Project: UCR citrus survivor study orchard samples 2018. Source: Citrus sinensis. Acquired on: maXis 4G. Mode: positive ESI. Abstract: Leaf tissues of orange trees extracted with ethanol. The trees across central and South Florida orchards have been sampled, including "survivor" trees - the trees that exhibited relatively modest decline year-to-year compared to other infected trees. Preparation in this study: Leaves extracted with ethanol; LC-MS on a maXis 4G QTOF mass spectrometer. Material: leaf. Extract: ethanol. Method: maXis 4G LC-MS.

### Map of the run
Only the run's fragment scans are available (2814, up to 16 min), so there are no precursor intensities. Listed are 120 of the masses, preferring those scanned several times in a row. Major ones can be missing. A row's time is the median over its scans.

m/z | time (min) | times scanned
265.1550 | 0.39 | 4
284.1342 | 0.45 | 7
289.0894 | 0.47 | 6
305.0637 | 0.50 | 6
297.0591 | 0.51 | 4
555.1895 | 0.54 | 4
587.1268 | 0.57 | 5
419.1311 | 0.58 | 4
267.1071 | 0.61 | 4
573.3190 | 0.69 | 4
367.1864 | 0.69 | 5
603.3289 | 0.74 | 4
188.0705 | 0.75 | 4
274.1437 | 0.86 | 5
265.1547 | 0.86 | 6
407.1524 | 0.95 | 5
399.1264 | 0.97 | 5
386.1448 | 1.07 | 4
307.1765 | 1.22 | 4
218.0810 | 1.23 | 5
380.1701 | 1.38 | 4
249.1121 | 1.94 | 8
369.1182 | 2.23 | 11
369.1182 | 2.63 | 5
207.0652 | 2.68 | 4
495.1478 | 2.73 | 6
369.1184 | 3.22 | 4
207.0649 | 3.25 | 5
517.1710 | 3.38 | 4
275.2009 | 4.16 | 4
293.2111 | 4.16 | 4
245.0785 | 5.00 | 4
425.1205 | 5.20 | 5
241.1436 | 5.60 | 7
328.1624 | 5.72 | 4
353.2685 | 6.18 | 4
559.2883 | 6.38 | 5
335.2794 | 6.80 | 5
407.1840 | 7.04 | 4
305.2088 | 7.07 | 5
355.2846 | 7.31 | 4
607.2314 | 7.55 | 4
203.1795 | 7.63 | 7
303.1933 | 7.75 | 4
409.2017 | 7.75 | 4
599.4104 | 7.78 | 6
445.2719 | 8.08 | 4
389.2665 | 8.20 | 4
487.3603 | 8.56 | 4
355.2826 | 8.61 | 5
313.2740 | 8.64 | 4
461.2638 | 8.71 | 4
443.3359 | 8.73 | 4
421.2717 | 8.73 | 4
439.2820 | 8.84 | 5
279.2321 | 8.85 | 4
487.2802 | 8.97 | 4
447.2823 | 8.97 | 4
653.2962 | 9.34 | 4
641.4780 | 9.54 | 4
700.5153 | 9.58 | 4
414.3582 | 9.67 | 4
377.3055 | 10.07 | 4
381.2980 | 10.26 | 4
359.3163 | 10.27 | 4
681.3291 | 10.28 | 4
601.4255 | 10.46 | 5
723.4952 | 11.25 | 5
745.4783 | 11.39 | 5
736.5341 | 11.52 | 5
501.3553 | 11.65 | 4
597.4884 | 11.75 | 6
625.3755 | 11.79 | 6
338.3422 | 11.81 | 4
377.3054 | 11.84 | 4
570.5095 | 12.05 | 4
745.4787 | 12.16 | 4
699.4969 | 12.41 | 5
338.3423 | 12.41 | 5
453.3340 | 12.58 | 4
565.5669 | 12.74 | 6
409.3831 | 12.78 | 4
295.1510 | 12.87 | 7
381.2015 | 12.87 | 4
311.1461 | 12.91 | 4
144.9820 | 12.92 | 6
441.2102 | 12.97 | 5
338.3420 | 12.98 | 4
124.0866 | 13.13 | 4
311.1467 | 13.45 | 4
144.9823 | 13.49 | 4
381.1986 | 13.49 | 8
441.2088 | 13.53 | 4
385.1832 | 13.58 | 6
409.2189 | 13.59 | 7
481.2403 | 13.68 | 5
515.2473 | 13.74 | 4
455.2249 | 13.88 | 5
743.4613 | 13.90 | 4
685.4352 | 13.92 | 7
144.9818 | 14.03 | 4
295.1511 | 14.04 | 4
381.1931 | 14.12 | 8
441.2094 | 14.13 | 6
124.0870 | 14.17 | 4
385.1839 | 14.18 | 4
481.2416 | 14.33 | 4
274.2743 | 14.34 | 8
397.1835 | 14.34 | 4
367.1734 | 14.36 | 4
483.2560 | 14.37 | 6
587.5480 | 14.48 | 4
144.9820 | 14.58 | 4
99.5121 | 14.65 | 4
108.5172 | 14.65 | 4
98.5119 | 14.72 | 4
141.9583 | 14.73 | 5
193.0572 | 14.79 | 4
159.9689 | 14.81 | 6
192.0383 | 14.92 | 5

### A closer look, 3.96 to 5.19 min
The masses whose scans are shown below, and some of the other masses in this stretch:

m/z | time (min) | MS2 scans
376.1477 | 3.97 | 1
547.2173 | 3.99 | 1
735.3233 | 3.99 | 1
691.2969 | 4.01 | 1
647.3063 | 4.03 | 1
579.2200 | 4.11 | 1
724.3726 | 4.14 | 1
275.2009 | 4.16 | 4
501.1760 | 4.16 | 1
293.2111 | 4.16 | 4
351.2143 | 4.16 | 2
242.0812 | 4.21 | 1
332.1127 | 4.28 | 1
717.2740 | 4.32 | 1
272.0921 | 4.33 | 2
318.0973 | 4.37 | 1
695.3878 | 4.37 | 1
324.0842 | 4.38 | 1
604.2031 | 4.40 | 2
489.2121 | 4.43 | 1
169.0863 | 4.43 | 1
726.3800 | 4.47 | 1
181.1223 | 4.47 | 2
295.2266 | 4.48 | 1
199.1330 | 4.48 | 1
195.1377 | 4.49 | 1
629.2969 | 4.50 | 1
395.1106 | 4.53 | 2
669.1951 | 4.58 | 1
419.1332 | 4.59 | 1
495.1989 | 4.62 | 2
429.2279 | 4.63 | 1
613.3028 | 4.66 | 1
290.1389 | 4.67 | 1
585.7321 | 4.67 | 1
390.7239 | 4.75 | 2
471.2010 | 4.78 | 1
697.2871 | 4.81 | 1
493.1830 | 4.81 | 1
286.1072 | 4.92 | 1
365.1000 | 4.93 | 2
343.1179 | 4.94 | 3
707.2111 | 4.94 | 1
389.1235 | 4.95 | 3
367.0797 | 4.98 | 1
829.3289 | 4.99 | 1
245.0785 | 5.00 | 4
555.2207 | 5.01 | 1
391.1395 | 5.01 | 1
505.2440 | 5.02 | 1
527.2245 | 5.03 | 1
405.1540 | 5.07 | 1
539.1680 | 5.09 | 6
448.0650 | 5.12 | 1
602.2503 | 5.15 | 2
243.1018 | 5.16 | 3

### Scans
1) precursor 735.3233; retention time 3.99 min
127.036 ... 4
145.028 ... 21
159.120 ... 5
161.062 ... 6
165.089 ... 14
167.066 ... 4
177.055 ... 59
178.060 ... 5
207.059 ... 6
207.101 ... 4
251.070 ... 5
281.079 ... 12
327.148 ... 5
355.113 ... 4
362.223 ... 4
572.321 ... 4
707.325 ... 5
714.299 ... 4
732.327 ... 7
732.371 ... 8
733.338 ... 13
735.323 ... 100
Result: C37H44N8NaO7+; most likely C37H44N8O7 as [M+Na]+. No structure assigned. A better scan would help confirm this.
Peak assignments:
  m/z 735.323 C37H44N8NaO7+ (precursor)
  m/z 707.325 C36H44N8NaO6+ loss of CO
  m/z 207.101 C12H15O3+
  m/z 177.055 C10H9O3+
  m/z 165.089 C8H11N3O+•
  m/z 145.028 C9H5O2+

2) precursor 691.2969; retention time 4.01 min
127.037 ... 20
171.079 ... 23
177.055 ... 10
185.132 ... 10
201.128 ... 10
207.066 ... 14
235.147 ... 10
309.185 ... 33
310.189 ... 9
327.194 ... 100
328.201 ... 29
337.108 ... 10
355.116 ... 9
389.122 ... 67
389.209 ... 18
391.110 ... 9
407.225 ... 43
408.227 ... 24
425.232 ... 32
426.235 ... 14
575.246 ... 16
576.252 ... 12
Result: Candidate ion formulas, none certain: C37H47N4O5S2+, score 0.19. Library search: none.

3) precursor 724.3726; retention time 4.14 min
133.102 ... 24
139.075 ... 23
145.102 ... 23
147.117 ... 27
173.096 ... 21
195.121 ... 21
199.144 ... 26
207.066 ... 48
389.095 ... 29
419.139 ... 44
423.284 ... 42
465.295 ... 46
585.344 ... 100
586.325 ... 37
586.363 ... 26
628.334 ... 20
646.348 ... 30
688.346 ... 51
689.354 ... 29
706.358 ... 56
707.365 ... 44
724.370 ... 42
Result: Low-mass fragments fit 147.117 C11H15+. Formula: undetermined. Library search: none.

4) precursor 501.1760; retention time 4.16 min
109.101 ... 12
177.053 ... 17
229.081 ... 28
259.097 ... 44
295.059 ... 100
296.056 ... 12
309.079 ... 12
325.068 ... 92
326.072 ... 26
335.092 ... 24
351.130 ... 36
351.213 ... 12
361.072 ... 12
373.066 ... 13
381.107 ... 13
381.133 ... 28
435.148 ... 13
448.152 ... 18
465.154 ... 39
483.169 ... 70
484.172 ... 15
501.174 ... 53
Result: Ion formula C26H29O10+; adduct and structure open. A better scan would help confirm this.

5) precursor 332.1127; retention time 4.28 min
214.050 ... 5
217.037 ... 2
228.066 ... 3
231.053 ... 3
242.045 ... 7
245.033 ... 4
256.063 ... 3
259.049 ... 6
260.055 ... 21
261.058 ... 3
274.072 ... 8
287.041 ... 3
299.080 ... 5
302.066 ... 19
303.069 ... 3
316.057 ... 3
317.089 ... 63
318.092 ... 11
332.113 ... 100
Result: C17H18NO6+; most likely C17H17NO6 as [M+H]+. No structure assigned.
Peak assignments:
  m/z 332.113 C17H18NO6+ (precursor)
  m/z 317.089 C16H15NO6+•
  m/z 302.066 C15H12NO6+ loss of C2H6
  m/z 274.072 C14H12NO5+ loss of C3H6O
  m/z 260.055 C13H10NO5+ loss of C4H8O
  m/z 242.045 C13H8NO4+ loss of C4H10O2
  m/z 214.050 C12H8NO3+ loss of C5H10O3

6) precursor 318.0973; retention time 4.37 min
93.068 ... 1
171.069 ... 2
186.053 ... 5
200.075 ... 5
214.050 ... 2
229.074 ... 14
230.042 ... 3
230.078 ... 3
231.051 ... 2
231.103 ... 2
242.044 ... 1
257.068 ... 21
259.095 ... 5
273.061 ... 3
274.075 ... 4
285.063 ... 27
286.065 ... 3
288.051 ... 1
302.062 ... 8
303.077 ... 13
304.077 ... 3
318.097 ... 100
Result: C16H16NO6+; most likely C16H15NO6 as [M+H]+. No structure assigned.
Peak assignments:
  m/z 318.097 C16H16NO6+ (precursor)
  m/z 285.063 C15H11NO5+•
  m/z 259.095 C15H15O4+ loss of CHNO2
  m/z 257.068 C14H11NO4+•
  m/z 242.044 C13H8NO4+ loss of C3H8O2
  m/z 229.074 C13H11NO3+•
  m/z 214.050 C12H8NO3+ loss of C4H8O3
  m/z 186.053 C8H10O5+•

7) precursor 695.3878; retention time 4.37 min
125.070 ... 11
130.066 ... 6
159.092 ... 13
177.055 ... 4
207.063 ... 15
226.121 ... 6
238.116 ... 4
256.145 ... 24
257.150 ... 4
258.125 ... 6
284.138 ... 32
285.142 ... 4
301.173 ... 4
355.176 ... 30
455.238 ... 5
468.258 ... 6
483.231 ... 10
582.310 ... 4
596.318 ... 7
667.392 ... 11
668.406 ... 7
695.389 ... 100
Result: Losses from the precursor: CO to 667.392. Low-mass fragments fit 159.092 C10H11N2+. Often a marker: 159.092 (tryptophan immonium); isomers are possible. Formula: undetermined. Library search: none.

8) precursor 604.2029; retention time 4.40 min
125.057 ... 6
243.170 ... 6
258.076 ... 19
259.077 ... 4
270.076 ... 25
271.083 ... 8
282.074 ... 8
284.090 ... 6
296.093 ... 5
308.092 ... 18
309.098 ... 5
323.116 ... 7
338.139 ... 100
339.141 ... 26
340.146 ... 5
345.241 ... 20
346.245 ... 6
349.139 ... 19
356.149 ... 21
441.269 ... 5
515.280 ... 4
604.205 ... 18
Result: C29H34NO13+; most likely C29H33NO13 as [M+H]+. No structure assigned.
Peak assignments:
  m/z 604.205 C29H34NO13+ (precursor)
  m/z 356.149 C20H22NO5+
  m/z 338.139 C20H20NO4+
  m/z 308.092 C18H14NO4+
  m/z 284.090 C16H14NO4+
  m/z 270.076 C15H12NO4+
  m/z 258.076 C14H12NO4+

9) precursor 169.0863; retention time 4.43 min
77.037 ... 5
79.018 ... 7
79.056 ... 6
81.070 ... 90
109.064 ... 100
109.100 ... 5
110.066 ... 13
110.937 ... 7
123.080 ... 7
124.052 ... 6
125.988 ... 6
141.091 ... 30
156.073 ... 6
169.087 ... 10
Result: Ion formula C9H13O3+; adduct and structure open.
Peak assignments:
  m/z 169.087 C9H13O3+ (precursor)
  m/z 141.091 C8H13O2+ loss of CO
  m/z 123.080 C8H11O+ loss of CH2O2
  m/z 109.064 C7H9O+ loss of C2H4O2
  m/z 81.070 C6H9+ loss of C3H4O3
  m/z 79.018 C5H3O+ loss of C4H10O2

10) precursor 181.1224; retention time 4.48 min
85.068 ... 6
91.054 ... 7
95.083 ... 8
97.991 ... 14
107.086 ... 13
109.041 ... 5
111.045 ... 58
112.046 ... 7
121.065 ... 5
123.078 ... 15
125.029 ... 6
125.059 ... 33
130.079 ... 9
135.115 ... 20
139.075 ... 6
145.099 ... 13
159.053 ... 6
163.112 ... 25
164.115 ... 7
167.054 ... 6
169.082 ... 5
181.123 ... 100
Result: Ion formula C11H17O2+; adduct and structure open.
Ranked candidates:
  Dihydroactinidiolide, CC1(C)CCCC2(C)OC(=O)C=C12 as [M+H]+, p=0.25
  2,2,3-trimethyl-3,5,6,7-tetrahydro-1-benzofuran-4-one, CC1C2=C(CCCC2=O)OC1(C)C as [M+H]+, p=0.13
  3-hexylidene-4-hydroxy-5-methyloxolan-2-one, CCCCCC=C1C(=O)OC(C)C1O as [M+H-H2O]+, p=0.07
  something else, p=0.55
Peak assignments:
  m/z 181.123 C11H17O2+ (precursor)
  m/z 163.112 C11H15O+ loss of H2O
  m/z 139.075 C8H11O2+ loss of C3H6
  m/z 125.059 C7H9O2+ loss of C4H8
  m/z 121.065 C8H9O+ loss of C3H8O
  m/z 111.045 C6H7O2+ loss of C5H10
  m/z 107.086 C8H11+ loss of C3H6O2
  m/z 91.054 C7H7+ loss of C4H10O2

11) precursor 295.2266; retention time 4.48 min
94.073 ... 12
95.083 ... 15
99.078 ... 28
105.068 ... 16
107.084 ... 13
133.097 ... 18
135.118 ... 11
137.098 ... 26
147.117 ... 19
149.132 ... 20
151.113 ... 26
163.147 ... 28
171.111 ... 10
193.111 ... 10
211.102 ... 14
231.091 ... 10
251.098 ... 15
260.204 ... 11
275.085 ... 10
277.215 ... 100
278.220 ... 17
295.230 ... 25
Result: Ion formula C18H31O3+; adduct and structure open.

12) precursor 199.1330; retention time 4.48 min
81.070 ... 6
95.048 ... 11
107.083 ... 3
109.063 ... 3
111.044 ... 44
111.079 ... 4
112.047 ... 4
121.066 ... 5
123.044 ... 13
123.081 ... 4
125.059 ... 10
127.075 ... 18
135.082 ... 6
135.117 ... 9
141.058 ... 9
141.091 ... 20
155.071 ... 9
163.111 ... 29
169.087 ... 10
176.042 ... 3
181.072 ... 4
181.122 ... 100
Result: C11H19O3+; most likely C11H18O3 as [M+H]+. No structure assigned.
Peak assignments:
  m/z 181.122 C11H17O2+ loss of H2O
  m/z 163.111 C11H15O+ loss of 2 H2O
  m/z 141.091 C8H13O2+ loss of C3H6O
  m/z 135.117 C10H15+ loss of CH2O2 + H2O
  m/z 127.075 C7H11O2+ loss of C4H8O
  m/z 125.059 C7H9O2+ loss of C4H10O
  m/z 111.044 C6H7O2+ loss of C5H12O
  m/z 95.048 C6H7O+ loss of C5H12O2
  m/z 81.070 C6H9+ loss of C5H10O3

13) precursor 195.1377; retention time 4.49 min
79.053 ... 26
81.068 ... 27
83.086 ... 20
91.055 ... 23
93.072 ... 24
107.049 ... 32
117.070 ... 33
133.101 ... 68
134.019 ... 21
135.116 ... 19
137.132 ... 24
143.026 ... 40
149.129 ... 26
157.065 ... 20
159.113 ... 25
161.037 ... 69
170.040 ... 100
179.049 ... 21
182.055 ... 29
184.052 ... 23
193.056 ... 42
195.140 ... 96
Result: Losses from the precursor: C2H4O2 to 135.116. Low-mass fragments fit 137.132 C10H17+, 135.116 C10H15+, 133.101 C10H13+, 83.086 C6H11+. Formula: undetermined. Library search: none.

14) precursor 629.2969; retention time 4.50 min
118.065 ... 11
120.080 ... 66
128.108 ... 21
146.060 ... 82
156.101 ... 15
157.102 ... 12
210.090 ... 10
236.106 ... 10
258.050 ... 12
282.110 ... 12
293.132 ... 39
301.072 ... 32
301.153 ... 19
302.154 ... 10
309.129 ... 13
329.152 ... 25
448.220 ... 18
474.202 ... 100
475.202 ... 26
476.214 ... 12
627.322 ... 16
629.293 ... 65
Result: Low-mass fragments fit 118.065 C8H8N+. Formula: undetermined. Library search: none.

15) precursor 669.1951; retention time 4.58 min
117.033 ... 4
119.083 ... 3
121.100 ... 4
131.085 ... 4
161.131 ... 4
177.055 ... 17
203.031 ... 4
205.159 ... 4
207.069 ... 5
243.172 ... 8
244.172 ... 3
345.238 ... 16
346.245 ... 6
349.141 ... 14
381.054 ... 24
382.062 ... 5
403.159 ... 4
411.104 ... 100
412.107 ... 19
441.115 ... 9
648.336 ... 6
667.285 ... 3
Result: Tentative composition C34H33N6O5S2+.
Peak assignments:
  m/z 117.033 C8H5O+

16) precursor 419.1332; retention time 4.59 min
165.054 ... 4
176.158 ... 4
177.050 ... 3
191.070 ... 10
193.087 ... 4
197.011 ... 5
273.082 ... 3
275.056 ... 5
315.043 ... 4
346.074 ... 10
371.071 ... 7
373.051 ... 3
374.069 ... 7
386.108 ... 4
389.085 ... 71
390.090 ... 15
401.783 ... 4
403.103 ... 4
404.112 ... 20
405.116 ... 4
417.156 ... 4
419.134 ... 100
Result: C21H23O9+; most likely C21H22O9 as [M+H]+. No structure assigned.
Peak assignments:
  m/z 419.134 C21H23O9+ (precursor)
  m/z 403.103 C20H19O9+ loss of CH4
  m/z 389.085 C19H17O9+ loss of C2H6
  m/z 191.070 C11H11O3+
  m/z 165.054 C9H9O3+

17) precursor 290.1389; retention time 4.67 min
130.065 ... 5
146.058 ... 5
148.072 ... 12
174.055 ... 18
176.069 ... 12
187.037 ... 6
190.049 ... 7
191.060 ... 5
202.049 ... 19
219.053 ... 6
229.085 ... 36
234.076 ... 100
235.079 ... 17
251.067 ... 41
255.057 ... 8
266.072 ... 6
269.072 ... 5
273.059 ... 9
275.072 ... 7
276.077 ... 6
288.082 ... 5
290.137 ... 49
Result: C16H20NO4+; most likely C16H19NO4 as [M+H]+. No structure assigned.
Peak assignments:
  m/z 290.137 C16H20NO4+ (precursor)
  m/z 234.076 C12H12NO4+ loss of C4H8
  m/z 229.085 C14H13O3+ loss of C2H7NO
  m/z 202.049 C11H8NO3+ loss of C5H12O
  m/z 190.049 C10H8NO3+ loss of C6H12O
  m/z 174.055 C10H8NO2+ loss of C6H12O2
  m/z 130.065 C9H8N+ loss of C7H12O4

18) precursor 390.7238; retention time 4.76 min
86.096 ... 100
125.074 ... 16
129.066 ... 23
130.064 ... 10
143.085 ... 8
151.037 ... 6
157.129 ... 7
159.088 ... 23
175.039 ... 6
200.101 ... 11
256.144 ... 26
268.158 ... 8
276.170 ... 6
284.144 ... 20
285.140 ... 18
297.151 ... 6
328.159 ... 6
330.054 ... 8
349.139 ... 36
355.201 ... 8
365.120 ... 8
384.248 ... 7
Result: Low-mass fragments fit 143.085 C11H11+, 130.064 C9H8N+, 129.066 C5H9N2O2+, 86.096 C5H12N+. Often a marker: 86.096 (leucine or isoleucine immonium); isomers are possible. Formula: undetermined. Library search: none.

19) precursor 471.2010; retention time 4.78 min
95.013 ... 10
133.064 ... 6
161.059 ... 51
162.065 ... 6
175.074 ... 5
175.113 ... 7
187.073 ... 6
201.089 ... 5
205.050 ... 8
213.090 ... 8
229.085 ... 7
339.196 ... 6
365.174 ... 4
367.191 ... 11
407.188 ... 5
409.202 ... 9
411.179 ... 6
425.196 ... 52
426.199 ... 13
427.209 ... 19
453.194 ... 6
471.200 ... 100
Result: Formula C26H30O8, ion [M+H]+. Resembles Limonin (CC1(C)OC2CC(=O)OCC23C1CC(=O)C1(C)C3CCC2(C)C(c3ccoc3)OC(=O)C3OC321) but not peak for peak; possibly an isomer.
Peak assignments:
  m/z 471.200 C26H31O8+ (precursor)
  m/z 427.209 C25H31O6+ loss of CO2
  m/z 425.196 C25H29O6+ loss of CH2O2
  m/z 411.179 C24H27O6+ loss of C2H4O2
  m/z 409.202 C25H29O5+ loss of CH2O3
  m/z 367.191 C23H27O4+ loss of C3H4O4
  m/z 365.174 C23H25O4+ loss of C3H6O4
  m/z 339.196 C22H27O3+ loss of C4H4O5
  m/z 213.090 C14H13O2+
  m/z 161.059 C10H9O2+
  m/z 133.064 C9H9O+
  m/z 95.013 C5H3O2+

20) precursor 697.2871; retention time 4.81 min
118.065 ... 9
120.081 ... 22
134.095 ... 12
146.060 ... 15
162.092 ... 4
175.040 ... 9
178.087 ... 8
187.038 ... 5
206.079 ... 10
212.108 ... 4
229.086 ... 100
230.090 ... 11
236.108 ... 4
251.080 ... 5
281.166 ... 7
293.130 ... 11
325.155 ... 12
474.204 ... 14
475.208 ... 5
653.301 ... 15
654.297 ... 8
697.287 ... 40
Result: Low-mass fragments fit 120.081 C8H10N+, 118.065 C8H8N+. Often a marker: 120.081 (phenylalanine immonium); isomers are possible. Formula: undetermined. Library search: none.

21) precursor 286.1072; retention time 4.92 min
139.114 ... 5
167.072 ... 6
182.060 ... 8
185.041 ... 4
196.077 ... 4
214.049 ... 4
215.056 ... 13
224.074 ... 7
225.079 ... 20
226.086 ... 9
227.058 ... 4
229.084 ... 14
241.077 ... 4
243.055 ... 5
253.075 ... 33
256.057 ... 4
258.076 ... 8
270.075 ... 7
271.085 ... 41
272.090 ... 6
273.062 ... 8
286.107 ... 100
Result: Ion formula C16H16NO4+; adduct and structure open. A better scan would help confirm this.

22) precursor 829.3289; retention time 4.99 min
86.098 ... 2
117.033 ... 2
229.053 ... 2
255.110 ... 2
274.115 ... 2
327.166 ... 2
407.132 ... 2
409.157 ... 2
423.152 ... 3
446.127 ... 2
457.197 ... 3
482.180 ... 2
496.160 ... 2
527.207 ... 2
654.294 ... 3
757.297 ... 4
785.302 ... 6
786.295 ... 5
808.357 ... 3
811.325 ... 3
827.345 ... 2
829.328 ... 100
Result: Tentative composition C42H46N8NaO9+. This ion alone may not settle the call.
Peak assignments:
  m/z 829.328 C42H46N8NaO9+ (precursor)
  m/z 786.295 C41H43N6NaO9+•
  m/z 117.033 C8H5O+

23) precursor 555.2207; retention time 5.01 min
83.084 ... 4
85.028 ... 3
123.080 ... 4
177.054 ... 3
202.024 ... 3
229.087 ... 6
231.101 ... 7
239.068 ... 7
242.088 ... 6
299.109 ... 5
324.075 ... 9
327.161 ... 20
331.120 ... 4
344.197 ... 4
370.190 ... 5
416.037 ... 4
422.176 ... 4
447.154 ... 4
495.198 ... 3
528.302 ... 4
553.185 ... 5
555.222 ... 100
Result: Tentative composition C28H36NaO10+. A better scan would help confirm this.

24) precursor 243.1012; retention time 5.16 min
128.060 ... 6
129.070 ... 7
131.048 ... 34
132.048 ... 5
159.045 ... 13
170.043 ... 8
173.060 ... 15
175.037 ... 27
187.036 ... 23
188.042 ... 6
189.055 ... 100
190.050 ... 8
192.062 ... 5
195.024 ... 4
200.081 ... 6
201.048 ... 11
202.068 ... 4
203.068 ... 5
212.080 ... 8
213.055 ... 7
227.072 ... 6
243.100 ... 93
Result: C15H15O3+; most likely C15H14O3 as [M+H]+. No structure assigned. A better scan would help confirm this.
Ranked candidates for C15H16O4 [M+H-H2O]+:
  Auraptenol, C=C(C)C(O)Cc1c(OC)ccc2ccc(=O)oc12, p=0.18
  Micromarin F, COc1ccc2ccc(=O)oc2c1CC=C(C)CO, p=0.04
  Isomeranzin, COc1ccc2ccc(=O)oc2c1CC(=O)C(C)C, p=0.03
  something else, p=0.75
Peak assignments:
  m/z 243.100 C15H15O3+ (precursor)
  m/z 213.055 C13H9O3+ loss of C2H6
  m/z 189.055 C11H9O3+ loss of C4H6
  m/z 173.060 C11H9O2+ loss of C4H6O
  m/z 131.048 C9H7O+ loss of C6H8O2
  m/z 129.070 C10H9+ loss of C5H6O3

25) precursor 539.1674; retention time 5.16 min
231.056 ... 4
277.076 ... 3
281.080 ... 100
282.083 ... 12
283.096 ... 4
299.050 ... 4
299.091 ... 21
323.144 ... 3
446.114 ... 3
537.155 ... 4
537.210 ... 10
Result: Ion formula C30H28NaO8+; adduct and structure open.
Peak assignments:
  m/z 299.091 C17H15O5+
  m/z 283.096 C17H15O4+
  m/z 281.080 C17H13O4+

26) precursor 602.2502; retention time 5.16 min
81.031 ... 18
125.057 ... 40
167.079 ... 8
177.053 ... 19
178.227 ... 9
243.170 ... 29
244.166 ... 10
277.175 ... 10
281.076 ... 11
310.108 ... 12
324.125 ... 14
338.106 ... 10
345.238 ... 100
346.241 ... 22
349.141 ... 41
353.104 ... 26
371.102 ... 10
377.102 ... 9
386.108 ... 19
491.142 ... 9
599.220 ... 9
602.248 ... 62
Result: Formula: undetermined. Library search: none.

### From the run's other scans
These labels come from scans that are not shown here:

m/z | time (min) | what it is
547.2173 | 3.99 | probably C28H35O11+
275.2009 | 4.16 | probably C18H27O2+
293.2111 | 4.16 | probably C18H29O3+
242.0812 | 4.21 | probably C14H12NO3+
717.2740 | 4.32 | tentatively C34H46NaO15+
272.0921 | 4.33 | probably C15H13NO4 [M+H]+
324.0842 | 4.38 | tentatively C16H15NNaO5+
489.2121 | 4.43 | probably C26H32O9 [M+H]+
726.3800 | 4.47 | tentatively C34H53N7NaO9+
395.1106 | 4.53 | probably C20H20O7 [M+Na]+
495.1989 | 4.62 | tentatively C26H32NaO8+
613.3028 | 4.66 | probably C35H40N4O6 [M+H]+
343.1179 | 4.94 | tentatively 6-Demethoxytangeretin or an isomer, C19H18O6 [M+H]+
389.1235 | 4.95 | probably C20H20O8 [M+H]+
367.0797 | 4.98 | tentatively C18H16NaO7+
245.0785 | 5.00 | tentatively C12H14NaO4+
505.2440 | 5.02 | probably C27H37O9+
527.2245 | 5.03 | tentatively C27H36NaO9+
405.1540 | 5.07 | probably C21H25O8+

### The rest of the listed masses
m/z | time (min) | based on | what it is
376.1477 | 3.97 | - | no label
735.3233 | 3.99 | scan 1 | probably C37H44N8O7 [M+Na]+
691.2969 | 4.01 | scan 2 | no label
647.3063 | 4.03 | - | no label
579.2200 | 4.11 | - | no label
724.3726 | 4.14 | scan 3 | no label
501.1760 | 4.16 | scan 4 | probably C26H29O10+
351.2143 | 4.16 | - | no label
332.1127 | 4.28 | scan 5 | probably C17H17NO6 [M+H]+
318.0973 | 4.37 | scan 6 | probably C16H15NO6 [M+H]+
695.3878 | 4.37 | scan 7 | no label
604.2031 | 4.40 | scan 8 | probably C29H33NO13 [M+H]+
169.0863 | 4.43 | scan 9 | C9H13O3+
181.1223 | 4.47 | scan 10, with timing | probably [M+H-H2O]+ of the molecule that gives 199.1330 (C11H18O3)
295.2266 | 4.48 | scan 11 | probably C18H31O3+
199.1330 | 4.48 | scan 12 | probably C11H18O3 [M+H]+
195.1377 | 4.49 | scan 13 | no label
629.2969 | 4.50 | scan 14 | no label
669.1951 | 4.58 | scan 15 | tentatively C34H33N6O5S2+
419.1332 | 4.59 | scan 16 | probably C21H22O9 [M+H]+
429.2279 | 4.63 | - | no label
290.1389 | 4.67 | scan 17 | probably C16H19NO4 [M+H]+
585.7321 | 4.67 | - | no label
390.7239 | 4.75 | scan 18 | no label
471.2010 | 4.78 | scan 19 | tentatively Limonin or an isomer, C26H30O8 [M+H]+
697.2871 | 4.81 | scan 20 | no label
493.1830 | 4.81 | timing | probably [M+Na]+ of the molecule that gives 471.2010 (tentatively Limonin or an isomer)
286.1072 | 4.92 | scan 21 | probably C16H16NO4+
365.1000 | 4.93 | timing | probably [M+Na]+ of the molecule that gives 343.1179 (tentatively 6-Demethoxytangeretin or an isomer)
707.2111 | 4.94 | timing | probably [2M+Na]+ of the molecule that gives 343.1179 (tentatively 6-Demethoxytangeretin or an isomer)
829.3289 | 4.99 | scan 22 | tentatively C42H46N8NaO9+
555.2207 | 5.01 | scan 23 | tentatively C28H36NaO10+
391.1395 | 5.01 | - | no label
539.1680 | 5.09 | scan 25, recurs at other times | C30H28NaO8+ (perhaps background, or a peak's tail)
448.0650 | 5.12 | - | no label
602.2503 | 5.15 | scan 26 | no label
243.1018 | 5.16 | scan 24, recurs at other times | probably C15H14O3 [M+H]+ (perhaps background, or a peak's tail)

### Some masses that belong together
- At 4.48 min, 2 masses probably come from one molecule, C11H18O3: 199.1330 [M+H]+ and 181.1223 [M+H-H2O]+.
- At 4.78 min, 2 masses probably come from one molecule, tentatively Limonin or an isomer (C26H30O8): 471.2010 [M+H]+ and 493.1830 [M+Na]+.
- At 4.94 min, 3 masses probably come from one molecule, tentatively 6-Demethoxytangeretin or an isomer (C19H18O6): 343.1179 [M+H]+, 365.1000 [M+Na]+ and 707.2111 [2M+Na]+.